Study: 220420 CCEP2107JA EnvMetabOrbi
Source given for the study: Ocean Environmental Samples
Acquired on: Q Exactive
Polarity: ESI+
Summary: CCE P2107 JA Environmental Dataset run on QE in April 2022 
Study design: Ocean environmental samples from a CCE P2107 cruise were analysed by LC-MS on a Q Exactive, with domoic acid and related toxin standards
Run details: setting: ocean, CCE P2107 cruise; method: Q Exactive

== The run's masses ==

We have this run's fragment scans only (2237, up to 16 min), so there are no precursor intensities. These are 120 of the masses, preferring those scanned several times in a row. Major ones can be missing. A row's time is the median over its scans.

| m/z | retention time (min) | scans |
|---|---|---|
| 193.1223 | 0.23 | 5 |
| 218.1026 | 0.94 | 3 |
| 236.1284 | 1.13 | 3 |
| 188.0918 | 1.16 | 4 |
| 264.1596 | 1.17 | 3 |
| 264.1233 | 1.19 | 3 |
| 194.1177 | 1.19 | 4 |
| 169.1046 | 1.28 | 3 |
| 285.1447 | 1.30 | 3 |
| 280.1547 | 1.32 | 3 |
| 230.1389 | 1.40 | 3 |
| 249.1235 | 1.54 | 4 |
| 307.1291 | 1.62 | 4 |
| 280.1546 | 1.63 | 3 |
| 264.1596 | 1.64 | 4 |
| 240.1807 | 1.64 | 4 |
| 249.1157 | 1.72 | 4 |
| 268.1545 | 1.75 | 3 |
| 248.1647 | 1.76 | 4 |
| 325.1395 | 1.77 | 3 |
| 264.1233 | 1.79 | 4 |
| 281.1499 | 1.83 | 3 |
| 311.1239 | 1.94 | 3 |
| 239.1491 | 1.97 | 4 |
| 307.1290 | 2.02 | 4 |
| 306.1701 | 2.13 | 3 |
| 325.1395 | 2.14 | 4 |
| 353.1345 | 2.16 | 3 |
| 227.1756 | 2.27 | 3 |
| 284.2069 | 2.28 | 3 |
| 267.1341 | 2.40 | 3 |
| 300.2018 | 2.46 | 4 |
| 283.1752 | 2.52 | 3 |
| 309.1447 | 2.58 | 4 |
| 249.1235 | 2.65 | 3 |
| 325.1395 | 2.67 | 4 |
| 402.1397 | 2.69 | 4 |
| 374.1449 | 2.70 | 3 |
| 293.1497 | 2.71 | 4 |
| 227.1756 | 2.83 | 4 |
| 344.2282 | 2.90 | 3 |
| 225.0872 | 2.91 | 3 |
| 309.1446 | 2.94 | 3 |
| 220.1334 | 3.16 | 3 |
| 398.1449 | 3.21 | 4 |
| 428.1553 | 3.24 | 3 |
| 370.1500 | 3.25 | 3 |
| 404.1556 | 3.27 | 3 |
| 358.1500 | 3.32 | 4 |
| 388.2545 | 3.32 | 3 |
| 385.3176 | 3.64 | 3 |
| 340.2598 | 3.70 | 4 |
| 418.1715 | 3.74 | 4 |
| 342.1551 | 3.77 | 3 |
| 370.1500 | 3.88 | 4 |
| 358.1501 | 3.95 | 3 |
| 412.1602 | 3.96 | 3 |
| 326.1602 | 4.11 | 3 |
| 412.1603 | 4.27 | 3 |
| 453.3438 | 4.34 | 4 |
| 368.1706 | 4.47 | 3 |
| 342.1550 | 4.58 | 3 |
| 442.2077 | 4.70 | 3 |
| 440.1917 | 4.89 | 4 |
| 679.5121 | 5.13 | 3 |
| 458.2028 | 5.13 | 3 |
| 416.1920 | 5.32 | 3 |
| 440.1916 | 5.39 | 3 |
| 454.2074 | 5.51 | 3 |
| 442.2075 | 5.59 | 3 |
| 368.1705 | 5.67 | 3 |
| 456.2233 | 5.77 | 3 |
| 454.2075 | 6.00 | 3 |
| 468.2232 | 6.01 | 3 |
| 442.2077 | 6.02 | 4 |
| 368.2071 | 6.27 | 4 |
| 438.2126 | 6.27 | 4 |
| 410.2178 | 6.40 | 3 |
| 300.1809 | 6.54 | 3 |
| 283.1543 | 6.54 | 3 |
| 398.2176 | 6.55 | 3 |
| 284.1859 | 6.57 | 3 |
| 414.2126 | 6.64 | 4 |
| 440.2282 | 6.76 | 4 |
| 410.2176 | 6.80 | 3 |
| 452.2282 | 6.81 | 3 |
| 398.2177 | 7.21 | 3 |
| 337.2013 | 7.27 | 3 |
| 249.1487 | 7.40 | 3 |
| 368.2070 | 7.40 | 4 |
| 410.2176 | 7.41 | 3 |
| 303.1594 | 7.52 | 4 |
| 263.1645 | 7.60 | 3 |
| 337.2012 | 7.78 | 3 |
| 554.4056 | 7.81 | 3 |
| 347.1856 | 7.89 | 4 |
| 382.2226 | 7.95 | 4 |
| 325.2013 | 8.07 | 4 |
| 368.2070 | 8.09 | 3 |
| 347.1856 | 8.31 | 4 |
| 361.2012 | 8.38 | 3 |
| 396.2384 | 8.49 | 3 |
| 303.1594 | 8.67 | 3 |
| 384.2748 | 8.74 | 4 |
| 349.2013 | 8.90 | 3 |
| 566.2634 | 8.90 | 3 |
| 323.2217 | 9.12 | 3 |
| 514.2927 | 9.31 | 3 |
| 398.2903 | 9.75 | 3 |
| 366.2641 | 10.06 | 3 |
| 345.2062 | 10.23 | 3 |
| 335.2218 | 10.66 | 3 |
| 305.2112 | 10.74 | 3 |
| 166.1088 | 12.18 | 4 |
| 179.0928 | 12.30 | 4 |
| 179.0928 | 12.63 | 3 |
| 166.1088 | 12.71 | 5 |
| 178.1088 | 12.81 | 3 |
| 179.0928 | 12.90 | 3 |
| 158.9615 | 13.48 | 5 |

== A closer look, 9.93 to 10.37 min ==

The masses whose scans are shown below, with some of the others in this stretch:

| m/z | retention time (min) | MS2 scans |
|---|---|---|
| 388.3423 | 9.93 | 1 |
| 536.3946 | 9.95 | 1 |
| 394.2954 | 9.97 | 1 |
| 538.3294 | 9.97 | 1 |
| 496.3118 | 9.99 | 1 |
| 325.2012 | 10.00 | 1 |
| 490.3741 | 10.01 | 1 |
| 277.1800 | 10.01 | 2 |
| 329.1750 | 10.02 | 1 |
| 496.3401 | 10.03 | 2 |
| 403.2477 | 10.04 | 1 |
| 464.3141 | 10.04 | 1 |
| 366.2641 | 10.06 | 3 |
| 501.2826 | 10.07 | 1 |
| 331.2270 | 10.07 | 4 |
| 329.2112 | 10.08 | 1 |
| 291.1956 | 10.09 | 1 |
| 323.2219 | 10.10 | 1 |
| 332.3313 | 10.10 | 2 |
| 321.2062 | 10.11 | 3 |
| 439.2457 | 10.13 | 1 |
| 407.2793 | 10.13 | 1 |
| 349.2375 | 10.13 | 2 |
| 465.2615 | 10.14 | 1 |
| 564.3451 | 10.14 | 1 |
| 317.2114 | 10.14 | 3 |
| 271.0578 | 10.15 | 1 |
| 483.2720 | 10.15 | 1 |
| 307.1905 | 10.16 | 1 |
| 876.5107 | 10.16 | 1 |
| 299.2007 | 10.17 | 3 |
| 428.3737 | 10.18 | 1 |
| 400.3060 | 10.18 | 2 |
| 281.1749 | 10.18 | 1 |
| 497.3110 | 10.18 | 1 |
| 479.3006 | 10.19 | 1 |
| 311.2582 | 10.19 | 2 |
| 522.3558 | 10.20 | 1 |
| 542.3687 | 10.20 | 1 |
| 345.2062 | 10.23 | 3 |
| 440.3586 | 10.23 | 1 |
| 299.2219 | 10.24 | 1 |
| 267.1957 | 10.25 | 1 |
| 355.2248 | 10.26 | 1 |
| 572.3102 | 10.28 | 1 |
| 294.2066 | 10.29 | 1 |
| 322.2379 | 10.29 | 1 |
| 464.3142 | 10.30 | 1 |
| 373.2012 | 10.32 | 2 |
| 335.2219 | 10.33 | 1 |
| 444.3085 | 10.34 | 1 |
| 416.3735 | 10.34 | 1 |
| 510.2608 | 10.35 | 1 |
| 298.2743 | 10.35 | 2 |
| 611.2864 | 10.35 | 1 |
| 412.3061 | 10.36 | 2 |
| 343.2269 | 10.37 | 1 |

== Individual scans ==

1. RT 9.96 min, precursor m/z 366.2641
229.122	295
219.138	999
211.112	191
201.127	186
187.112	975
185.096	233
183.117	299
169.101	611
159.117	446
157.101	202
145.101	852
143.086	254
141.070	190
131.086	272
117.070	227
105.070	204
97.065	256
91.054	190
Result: The ion is C21H36NO4+.
Peaks: 219.138 C14H19O2+ (loss of C7H17NO2); 201.127 C14H17O+; 187.112 C13H15O+; 185.096 C13H13O+; 183.117 C14H15+; 169.101 C13H13+; 159.117 C12H15+; 157.101 C12H13+; 143.086 C11H11+; 141.070 C11H9+; 131.086 C10H11+; 117.070 C9H9+; 105.070 C8H9+; 97.065 C6H9O+; 91.054 C7H7+

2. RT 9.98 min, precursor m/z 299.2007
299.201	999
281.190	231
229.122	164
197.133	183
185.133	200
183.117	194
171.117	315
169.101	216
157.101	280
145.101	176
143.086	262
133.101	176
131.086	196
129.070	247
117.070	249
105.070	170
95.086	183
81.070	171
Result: The ion is C20H27O2+.
Peaks: 299.201 precursor; 281.190 C20H25O+ (loss of H2O); 229.122 C15H17O2+ (loss of C5H10); 197.133 C15H17+ (loss of C5H10O2); 185.133 C14H17+ (loss of C6H10O2); 183.117 C14H15+ (loss of C6H12O2); 171.117 C13H15+ (loss of C7H12O2); 169.101 C13H13+ (loss of C7H14O2); 157.101 C12H13+ (loss of C8H14O2); 143.086 C11H11+ (loss of C9H16O2); 131.086 C10H11+ (loss of C10H16O2); 129.070 C10H9+ (loss of C10H18O2); 117.070 C9H9+ (loss of C11H18O2); 105.070 C8H9+ (loss of C12H18O2); 95.086 C7H11+; 81.070 C6H9+

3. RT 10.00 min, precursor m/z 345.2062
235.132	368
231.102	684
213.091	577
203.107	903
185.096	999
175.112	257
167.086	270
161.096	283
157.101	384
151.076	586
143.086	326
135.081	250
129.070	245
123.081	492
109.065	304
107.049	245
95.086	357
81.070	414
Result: The ion is C21H29O4+.
Peaks: 235.132 C14H19O3+ (loss of C7H10O); 231.102 C14H15O3+ (loss of C7H14O); 213.091 C14H13O2+ (loss of C7H16O2); 203.107 C13H15O2+ (loss of C8H14O2); 185.096 C13H13O+ (loss of C8H16O3); 175.112 C12H15O+ (loss of C9H14O3); 167.086 C13H11+ (loss of C8H18O4); 161.096 C11H13O+ (loss of C10H16O3); 157.101 C12H13+ (loss of C9H16O4); 151.076 C9H11O2+ (loss of C12H18O2); 143.086 C11H11+; 129.070 C10H9+; 123.081 C8H11O+; 109.065 C7H9O+; 107.049 C7H7O+; 95.086 C7H11+; 81.070 C6H9+

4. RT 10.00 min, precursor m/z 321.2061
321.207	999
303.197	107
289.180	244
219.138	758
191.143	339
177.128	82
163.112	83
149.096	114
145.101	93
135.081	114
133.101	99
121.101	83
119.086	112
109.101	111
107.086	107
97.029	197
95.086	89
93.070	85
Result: The ion is C19H29O4+.
Peaks: 321.207 precursor; 303.197 C19H27O3+ (loss of H2O); 289.180 C18H25O3+ (loss of CH4O); 219.138 C14H19O2+ (loss of C5H10O2); 191.143 C13H19O+ (loss of C6H10O3); 177.128 C12H17O+ (loss of C7H12O3); 163.112 C11H15O+ (loss of C8H14O3); 149.096 C10H13O+ (loss of C9H16O3); 119.086 C9H11+; 109.101 C8H13+; 107.086 C8H11+; 97.029 C5H5O2+; 95.086 C7H11+; 93.070 C7H9+

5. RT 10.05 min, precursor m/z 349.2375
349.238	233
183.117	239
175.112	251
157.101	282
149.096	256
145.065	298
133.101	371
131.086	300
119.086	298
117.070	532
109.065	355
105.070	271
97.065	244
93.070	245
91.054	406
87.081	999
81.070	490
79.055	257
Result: C21H33O4+; most likely C21H32O4 as [M+H]+. No structure assigned.
Peaks: 349.238 precursor; 183.117 C14H15+; 175.112 C12H15O+ (loss of C9H18O3); 157.101 C12H13+ (loss of C9H20O4); 149.096 C10H13O+; 145.065 C10H9O+; 131.086 C10H11+; 119.086 C9H11+; 117.070 C9H9+; 109.065 C7H9O+; 105.070 C8H9+; 97.065 C6H9O+; 93.070 C7H9+; 91.054 C7H7+; 87.081 C5H11O+; 81.070 C6H9+; 79.055 C6H7+

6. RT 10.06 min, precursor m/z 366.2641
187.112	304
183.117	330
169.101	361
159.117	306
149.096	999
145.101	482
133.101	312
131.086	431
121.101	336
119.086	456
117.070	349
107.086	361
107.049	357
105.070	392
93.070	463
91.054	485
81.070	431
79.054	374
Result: Elutes with scan 5, and the two masses fit one molecule, C21H32O4, as [M+H]+ there and [M+NH4]+ here. So this ion is probably C21H36NO4+.
Peaks: 187.112 C13H15O+; 183.117 C14H15+; 169.101 C13H13+; 159.117 C12H15+; 149.096 C10H13O+; 131.086 C10H11+; 119.086 C9H11+; 117.070 C9H9+; 107.086 C8H11+; 107.049 C7H7O+; 105.070 C8H9+; 93.070 C7H9+; 91.054 C7H7+; 81.070 C6H9+; 79.054 C6H7+

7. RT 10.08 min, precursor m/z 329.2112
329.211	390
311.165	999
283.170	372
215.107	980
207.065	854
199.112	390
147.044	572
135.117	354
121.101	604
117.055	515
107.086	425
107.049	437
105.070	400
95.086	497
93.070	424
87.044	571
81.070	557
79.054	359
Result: The ion is C21H29O3+.
Peaks: 329.211 precursor; 283.170 C19H23O2+ (loss of C2H6O); 215.107 C14H15O2+ (loss of C7H14O); 199.112 C14H15O+ (loss of C7H14O2); 147.044 C9H7O2+ (loss of C12H22O); 135.117 C10H15+ (loss of C11H14O3); 117.055 C5H9O3+; 107.086 C8H11+; 107.049 C7H7O+; 105.070 C8H9+; 95.086 C7H11+; 93.070 C7H9+; 87.044 C4H7O2+; 81.070 C6H9+; 79.054 C6H7+

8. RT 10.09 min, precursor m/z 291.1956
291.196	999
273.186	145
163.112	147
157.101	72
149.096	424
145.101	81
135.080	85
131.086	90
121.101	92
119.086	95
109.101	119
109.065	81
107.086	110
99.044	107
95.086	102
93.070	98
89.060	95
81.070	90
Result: The ion is C18H27O3+.
Peaks: 291.196 precursor; 273.186 C18H25O2+ (loss of H2O); 163.112 C11H15O+ (loss of C7H12O2); 157.101 C12H13+ (loss of C6H14O3); 149.096 C10H13O+ (loss of C8H14O2); 131.086 C10H11+ (loss of C8H16O3); 119.086 C9H11+ (loss of C9H16O3); 109.101 C8H13+ (loss of C10H14O3); 109.065 C7H9O+ (loss of C11H18O2); 107.086 C8H11+ (loss of C10H16O3); 99.044 C5H7O2+ (loss of C13H20O); 95.086 C7H11+ (loss of C11H16O3); 93.070 C7H9+ (loss of C11H18O3); 81.070 C6H9+

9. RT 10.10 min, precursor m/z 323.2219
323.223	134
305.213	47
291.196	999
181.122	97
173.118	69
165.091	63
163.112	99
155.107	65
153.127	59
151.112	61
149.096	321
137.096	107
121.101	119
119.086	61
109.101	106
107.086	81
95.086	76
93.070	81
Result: Tentatively the lipid FA 18:4;O2 methyl ester (C19H30O4, [M+H]+).
Peaks: 323.223 precursor; 291.196 C18H27O3+ (loss of CH4O); 181.122 C11H17O2+ (loss of C8H14O2); 173.118 C9H17O3+ (loss of C10H14O); 165.091 C10H13O2+ (loss of C9H18O2); 163.112 C11H15O+ (loss of C8H16O3); 155.107 C9H15O2+ (loss of C10H16O2); 153.127 C10H17O+ (loss of C9H14O3); 151.112 C10H15O+ (loss of C9H16O3); 149.096 C10H13O+ (loss of C9H18O3); 137.096 C9H13O+ (loss of C10H18O3); 119.086 C9H11+; 109.101 C8H13+; 107.086 C8H11+; 95.086 C7H11+; 93.070 C7H9+

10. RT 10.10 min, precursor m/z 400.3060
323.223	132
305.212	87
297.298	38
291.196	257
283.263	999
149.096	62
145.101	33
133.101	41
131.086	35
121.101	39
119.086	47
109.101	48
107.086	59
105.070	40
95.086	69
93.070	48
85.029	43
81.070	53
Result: C22H42NO5+; most likely C22H38O5 as [M+NH4]+. No structure assigned. A better scan would help confirm this.
Peaks: 323.223 C19H31O4+; 305.212 C19H29O3+; 283.263 C18H35O2+ (loss of C4H7NO3); 149.096 C10H13O+; 119.086 C9H11+; 109.101 C8H13+; 107.086 C8H11+; 105.070 C8H9+; 95.086 C7H11+; 93.070 C7H9+; 85.029 C4H5O2+; 81.070 C6H9+

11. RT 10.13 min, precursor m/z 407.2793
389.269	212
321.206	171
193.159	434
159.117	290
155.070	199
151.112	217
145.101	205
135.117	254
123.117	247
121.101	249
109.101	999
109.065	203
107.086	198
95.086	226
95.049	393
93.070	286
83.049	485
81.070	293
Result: The ion is C24H39O5+.
Peaks: 389.269 C24H37O4+ (loss of H2O); 321.206 C19H29O4+ (loss of C5H10O); 193.159 C13H21O+; 159.117 C12H15+; 155.070 C8H11O3+; 151.112 C10H15O+; 135.117 C10H15+; 123.117 C9H15+; 109.101 C8H13+; 109.065 C7H9O+; 107.086 C8H11+; 95.086 C7H11+; 95.049 C6H7O+; 93.070 C7H9+; 83.049 C5H7O+; 81.070 C6H9+

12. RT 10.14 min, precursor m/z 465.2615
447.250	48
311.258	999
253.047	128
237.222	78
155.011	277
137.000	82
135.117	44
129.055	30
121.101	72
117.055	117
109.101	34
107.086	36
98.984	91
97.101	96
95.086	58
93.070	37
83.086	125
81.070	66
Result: Tentative composition C22H42O8P+.
Peaks: 447.250 C22H40O7P+ (loss of H2O); 311.258 C19H35O3+ (loss of C3H7O5P); 253.047 C8H14O7P+; 237.222 C16H29O+; 155.011 C3H8O5P+; 137.000 C3H6O4P+; 135.117 C10H15+; 117.055 C5H9O3+; 98.984 H4O4P+; 97.101 C7H13+; 95.086 C7H11+; 83.086 C6H11+; 81.070 C6H9+

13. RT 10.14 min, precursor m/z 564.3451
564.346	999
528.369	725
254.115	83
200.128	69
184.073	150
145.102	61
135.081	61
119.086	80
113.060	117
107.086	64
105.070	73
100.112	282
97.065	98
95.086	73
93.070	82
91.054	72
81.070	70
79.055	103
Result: Neutral losses: HCl to 528.369. Fragments with one fitting formula: 119.086 C9H11+, 113.060 C6H9O2+, 107.086 C8H11+, 105.070 C8H9+, 100.112 C6H14N+, 97.065 C6H9O+, 95.086 C7H11+, 93.070 C7H9+, 91.054 C7H7+, 81.070 C6H9+, 79.055 C6H7+.

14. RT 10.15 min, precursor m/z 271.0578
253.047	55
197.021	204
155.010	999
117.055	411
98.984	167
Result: Formula candidates: C8H16O8P+ 0.66; C13H12NaO5+ 0.31. Top candidate: [M+H]+ of C8H15O8P. Under C8H16O8P+: fragment formulas: 253.047 C8H14O7P+, 197.021 C5H10O6P+, 155.010 C3H8O5P+, 117.055 C5H9O3+, 98.984 H4O4P+.

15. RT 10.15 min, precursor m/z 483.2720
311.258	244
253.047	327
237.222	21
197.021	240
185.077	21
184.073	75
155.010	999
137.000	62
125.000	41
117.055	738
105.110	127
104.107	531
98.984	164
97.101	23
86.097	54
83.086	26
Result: Probably LPG 16:1, C22H43O9P, as [M+H]+.
Peaks: 311.258 C19H35O3+ (loss of C3H9O6P); 253.047 C8H14O7P+; 197.021 C5H10O6P+; 155.010 C3H8O5P+; 137.000 C3H6O4P+; 125.000 C2H6O4P+; 117.055 C5H9O3+; 98.984 H4O4P+

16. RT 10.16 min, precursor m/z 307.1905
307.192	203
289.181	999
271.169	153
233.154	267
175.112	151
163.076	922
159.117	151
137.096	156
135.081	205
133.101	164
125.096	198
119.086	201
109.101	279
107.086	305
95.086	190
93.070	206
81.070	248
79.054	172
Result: Tentatively the lipid FA 18:5;O2 (C18H26O4, [M+H]+).
Peaks: 307.192 precursor; 289.181 C18H25O3+ (loss of H2O); 271.169 C18H23O2+ (loss of 2 H2O); 233.154 C15H21O2+ (loss of C3H6O2); 175.112 C12H15O+ (loss of C6H12O3); 163.076 C10H11O2+ (loss of C8H16O2); 159.117 C12H15+ (loss of C6H12O4); 137.096 C9H13O+ (loss of C9H14O3); 125.096 C8H13O+ (loss of C10H14O3); 119.086 C9H11+ (loss of C9H16O4); 109.101 C8H13+ (loss of C10H14O4); 107.086 C8H11+; 95.086 C7H11+; 93.070 C7H9+; 81.070 C6H9+; 79.054 C6H7+

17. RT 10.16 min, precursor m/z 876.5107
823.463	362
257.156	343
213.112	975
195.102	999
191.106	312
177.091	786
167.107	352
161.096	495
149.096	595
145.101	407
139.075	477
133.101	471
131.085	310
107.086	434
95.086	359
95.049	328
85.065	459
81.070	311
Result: [M+NH4]+ of C47H70O14; a weak lead is CC1=CC(C)CC2(C)CCC(O2)C23CCC(C)(CC(O2)C2OC(C)(CC2=O)C2OC4(CCCC(O4)C(C)C(=O)OC4CC(C5(O)OCCC(C)C5O)OC4C=C1)CCC2O)O3 or something close to it.
Peaks: 823.463 C47H67O12+ (loss of 2 H2O + NH3); 213.112 C11H17O4+; 195.102 C11H15O3+; 191.106 C12H15O2+; 177.091 C11H13O2+; 167.107 C10H15O2+; 161.096 C11H13O+; 149.096 C10H13O+; 139.075 C8H11O2+; 131.085 C10H11+; 107.086 C8H11+; 95.086 C7H11+; 95.049 C6H7O+; 85.065 C5H9O+; 81.070 C6H9+

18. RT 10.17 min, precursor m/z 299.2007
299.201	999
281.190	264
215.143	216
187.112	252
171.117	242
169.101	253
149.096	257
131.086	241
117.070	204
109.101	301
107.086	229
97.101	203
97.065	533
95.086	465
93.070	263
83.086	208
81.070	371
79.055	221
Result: The ion is C20H27O2+.
Peaks: 299.201 precursor; 281.190 C20H25O+ (loss of H2O); 215.143 C15H19O+ (loss of C5H8O); 187.112 C13H15O+ (loss of C7H12O); 171.117 C13H15+ (loss of C7H12O2); 169.101 C13H13+ (loss of C7H14O2); 149.096 C10H13O+ (loss of C10H14O); 131.086 C10H11+ (loss of C10H16O2); 117.070 C9H9+ (loss of C11H18O2); 109.101 C8H13+ (loss of C12H14O2); 107.086 C8H11+ (loss of C12H16O2); 97.101 C7H13+; 97.065 C6H9O+; 95.086 C7H11+; 93.070 C7H9+; 83.086 C6H11+; 81.070 C6H9+; 79.055 C6H7+

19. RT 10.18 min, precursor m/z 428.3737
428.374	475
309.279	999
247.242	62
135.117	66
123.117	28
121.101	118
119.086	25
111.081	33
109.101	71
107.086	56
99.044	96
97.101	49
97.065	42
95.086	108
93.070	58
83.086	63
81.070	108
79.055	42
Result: C25H50NO4+; most likely C25H50NO4 as [M]+. No structure assigned.
Peaks: 428.374 precursor; 309.279 C20H37O2+ (loss of C5H13NO2); 135.117 C10H15+; 109.101 C8H13+; 107.086 C8H11+; 99.044 C5H7O2+; 97.101 C7H13+; 97.065 C6H9O+; 95.086 C7H11+; 93.070 C7H9+; 83.086 C6H11+; 81.070 C6H9+; 79.055 C6H7+

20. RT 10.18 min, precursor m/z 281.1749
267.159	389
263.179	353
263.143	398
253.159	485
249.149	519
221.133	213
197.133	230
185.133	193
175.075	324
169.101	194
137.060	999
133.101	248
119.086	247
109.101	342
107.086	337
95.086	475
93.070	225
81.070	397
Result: C16H25O4+; most likely C16H24O4 as [M+H]+. No structure assigned.
Peaks: 267.159 C15H23O4+ (loss of CH2); 249.149 C15H21O3+ (loss of CH4O); 197.133 C15H17+; 185.133 C14H17+; 169.101 C13H13+; 137.060 C8H9O2+ (loss of C8H16O2); 119.086 C9H11+ (loss of C7H14O4); 109.101 C8H13+ (loss of C8H12O4); 107.086 C8H11+ (loss of C8H14O4); 95.086 C7H11+ (loss of C9H14O4); 93.070 C7H9+ (loss of C9H16O4); 81.070 C6H9+

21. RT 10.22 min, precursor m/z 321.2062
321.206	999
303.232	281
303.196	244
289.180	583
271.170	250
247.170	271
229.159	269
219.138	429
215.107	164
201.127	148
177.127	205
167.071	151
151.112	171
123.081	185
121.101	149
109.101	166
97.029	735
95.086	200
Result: The ion is C19H29O4+.
Peaks: 321.206 precursor; 303.196 C19H27O3+ (loss of H2O); 289.180 C18H25O3+ (loss of CH4O); 271.170 C18H23O2+; 247.170 C16H23O2+ (loss of C3H6O2); 229.159 C16H21O+ (loss of C3H8O3); 219.138 C14H19O2+ (loss of C5H10O2); 201.127 C14H17O+ (loss of C5H12O3); 177.127 C12H17O+ (loss of C7H12O3); 167.071 C9H11O3+ (loss of C10H18O); 151.112 C10H15O+ (loss of C9H14O3); 123.081 C8H11O+ (loss of C11H18O3); 109.101 C8H13+; 97.029 C5H5O2+; 95.086 C7H11+

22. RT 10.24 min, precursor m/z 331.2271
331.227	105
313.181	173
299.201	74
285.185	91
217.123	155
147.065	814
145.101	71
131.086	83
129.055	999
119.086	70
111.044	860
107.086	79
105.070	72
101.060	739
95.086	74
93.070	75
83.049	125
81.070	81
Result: The ion is C21H31O3+.
Peaks: 331.227 precursor; 299.201 C20H27O2+ (loss of CH4O); 285.185 C19H25O2+ (loss of C2H6O); 217.123 C14H17O2+ (loss of C7H14O); 131.086 C10H11+; 129.055 C6H9O3+; 119.086 C9H11+; 111.044 C6H7O2+; 107.086 C8H11+; 105.070 C8H9+; 101.060 C5H9O2+; 95.086 C7H11+; 93.070 C7H9+; 83.049 C5H7O+; 81.070 C6H9+

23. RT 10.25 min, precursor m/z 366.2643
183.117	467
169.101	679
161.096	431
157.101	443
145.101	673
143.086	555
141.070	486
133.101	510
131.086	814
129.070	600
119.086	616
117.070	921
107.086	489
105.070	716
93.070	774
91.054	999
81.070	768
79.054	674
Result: Elutes with scan 5, and together they fit one molecule, C21H32O4, as [M+H]+ there and [M+NH4]+ here. So this ion is probably C21H36NO4+.
Peaks: 183.117 C14H15+; 169.101 C13H13+; 161.096 C11H13O+; 157.101 C12H13+; 143.086 C11H11+; 141.070 C11H9+; 131.086 C10H11+; 129.070 C10H9+; 119.086 C9H11+; 117.070 C9H9+; 107.086 C8H11+; 105.070 C8H9+; 93.070 C7H9+; 91.054 C7H7+; 81.070 C6H9+; 79.054 C6H7+

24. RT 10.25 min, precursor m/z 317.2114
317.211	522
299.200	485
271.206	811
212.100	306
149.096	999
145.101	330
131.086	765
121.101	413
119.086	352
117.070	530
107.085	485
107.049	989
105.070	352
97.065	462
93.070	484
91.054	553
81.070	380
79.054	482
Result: The ion is C20H29O3+.
Peaks: 317.211 precursor; 299.200 C20H27O2+ (loss of H2O); 271.206 C19H27O+ (loss of CH2O2); 149.096 C10H13O+ (loss of C10H16O2); 131.086 C10H11+ (loss of C10H18O3); 119.086 C9H11+ (loss of C11H18O3); 117.070 C9H9+; 107.085 C8H11+; 107.049 C7H7O+; 105.070 C8H9+; 97.065 C6H9O+; 93.070 C7H9+; 91.054 C7H7+; 81.070 C6H9+; 79.054 C6H7+

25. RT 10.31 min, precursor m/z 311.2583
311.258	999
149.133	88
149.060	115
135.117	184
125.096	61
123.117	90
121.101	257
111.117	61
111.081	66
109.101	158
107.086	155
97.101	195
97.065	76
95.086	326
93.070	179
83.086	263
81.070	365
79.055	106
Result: The ion is C19H35O3+. Possibly formed in the source.
Peaks: 311.258 precursor; 149.133 C11H17+ (loss of C8H18O3); 135.117 C10H15+ (loss of C9H20O3); 125.096 C8H13O+ (loss of C11H22O2); 123.117 C9H15+ (loss of C10H20O3); 111.117 C8H15+; 111.081 C7H11O+; 109.101 C8H13+; 107.086 C8H11+; 97.101 C7H13+; 97.065 C6H9O+; 95.086 C7H11+; 93.070 C7H9+; 83.086 C6H11+; 81.070 C6H9+; 79.055 C6H7+

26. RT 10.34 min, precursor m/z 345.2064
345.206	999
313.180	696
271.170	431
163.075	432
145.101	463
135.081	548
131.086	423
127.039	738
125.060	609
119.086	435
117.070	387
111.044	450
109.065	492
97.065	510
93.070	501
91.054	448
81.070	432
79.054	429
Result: The ion is C21H29O4+.
Peaks: 345.206 precursor; 313.180 C20H25O3+ (loss of CH4O); 271.170 C18H23O2+ (loss of C3H6O2); 163.075 C10H11O2+ (loss of C11H18O2); 131.086 C10H11+; 127.039 C6H7O3+; 125.060 C7H9O2+; 119.086 C9H11+; 117.070 C9H9+; 111.044 C6H7O2+; 109.065 C7H9O+; 97.065 C6H9O+; 93.070 C7H9+; 91.054 C7H7+; 81.070 C6H9+; 79.054 C6H7+

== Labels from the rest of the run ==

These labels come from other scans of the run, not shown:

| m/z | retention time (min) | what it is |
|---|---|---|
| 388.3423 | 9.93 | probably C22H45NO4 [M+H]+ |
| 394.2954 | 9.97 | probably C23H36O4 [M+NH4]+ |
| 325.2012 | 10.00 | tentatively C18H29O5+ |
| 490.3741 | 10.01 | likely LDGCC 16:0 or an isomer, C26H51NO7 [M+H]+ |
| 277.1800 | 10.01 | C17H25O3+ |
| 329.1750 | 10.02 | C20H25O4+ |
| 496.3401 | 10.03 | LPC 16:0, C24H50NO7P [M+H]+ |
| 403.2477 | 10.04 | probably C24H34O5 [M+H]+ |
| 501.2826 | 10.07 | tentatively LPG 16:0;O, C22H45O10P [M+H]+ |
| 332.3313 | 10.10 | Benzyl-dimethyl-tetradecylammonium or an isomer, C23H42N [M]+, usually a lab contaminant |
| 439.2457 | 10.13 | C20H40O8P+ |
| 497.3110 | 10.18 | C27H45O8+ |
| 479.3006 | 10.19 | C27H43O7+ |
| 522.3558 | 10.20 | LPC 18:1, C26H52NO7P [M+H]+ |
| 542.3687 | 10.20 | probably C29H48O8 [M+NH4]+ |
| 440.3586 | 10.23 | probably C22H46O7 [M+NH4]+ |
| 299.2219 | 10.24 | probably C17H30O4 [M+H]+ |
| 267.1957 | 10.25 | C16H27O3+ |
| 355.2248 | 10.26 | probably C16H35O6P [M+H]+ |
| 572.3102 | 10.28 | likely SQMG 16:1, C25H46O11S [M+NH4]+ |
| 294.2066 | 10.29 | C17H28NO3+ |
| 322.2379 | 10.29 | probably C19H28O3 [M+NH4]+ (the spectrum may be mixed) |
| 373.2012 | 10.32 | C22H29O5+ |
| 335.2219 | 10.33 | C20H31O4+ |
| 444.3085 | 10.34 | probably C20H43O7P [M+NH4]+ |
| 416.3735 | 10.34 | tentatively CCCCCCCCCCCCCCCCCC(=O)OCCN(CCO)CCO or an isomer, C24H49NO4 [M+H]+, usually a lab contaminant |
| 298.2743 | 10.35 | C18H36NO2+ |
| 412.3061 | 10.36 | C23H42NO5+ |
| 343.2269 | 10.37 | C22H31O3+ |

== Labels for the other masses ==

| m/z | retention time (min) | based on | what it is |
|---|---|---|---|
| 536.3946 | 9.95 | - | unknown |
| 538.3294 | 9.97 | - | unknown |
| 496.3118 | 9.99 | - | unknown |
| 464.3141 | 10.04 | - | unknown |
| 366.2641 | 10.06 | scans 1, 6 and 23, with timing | probably [M+NH4]+ of the molecule that gives 349.2375 (C21H32O4) |
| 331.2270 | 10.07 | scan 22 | C21H31O3+ |
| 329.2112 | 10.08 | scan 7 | C21H29O3+ |
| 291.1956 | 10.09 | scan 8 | C18H27O3+ |
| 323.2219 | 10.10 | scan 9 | tentatively FA 18:4;O2 methyl ester, C19H30O4 [M+H]+ |
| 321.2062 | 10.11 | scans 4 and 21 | C19H29O4+ |
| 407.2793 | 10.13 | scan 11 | C24H39O5+ |
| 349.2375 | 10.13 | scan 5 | probably C21H32O4 [M+H]+ |
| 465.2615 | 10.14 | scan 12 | tentatively C22H42O8P+ |
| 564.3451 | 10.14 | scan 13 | unknown |
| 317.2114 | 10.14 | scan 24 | C20H29O3+ |
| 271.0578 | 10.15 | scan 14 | unknown |
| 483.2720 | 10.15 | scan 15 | likely LPG 16:1, C22H43O9P [M+H]+ |
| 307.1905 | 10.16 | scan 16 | tentatively FA 18:5;O2, C18H26O4 [M+H]+ |
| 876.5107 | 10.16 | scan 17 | tentatively CC1=CC(C)CC2(C)CCC(O2)C23CCC(C)(CC(O2)C2OC(C)(CC2=O)C2OC4(CCCC(O4)C(C)C(=O)OC4CC(C5(O)OCCC(C)C5O)OC4C=C1)CCC2O)O3 or an isomer, C47H70O14 [M+NH4]+ |
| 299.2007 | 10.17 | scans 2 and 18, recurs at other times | C20H27O2+ (perhaps background, or a peak's tail) |
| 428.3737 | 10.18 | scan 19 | probably C25H50NO4 [M]+ |
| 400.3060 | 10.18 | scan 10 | probably C22H38O5 [M+NH4]+ |
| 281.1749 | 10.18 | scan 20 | probably C16H24O4 [M+H]+ |
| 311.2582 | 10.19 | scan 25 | C19H35O3+ |
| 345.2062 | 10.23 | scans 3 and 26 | C21H29O4+ |
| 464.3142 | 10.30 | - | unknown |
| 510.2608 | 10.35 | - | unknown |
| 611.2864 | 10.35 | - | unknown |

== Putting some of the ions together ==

- At 10.13 min, 2 masses probably come from one molecule, C21H32O4: 349.2375 [M+H]+ and 366.2641 [M+NH4]+.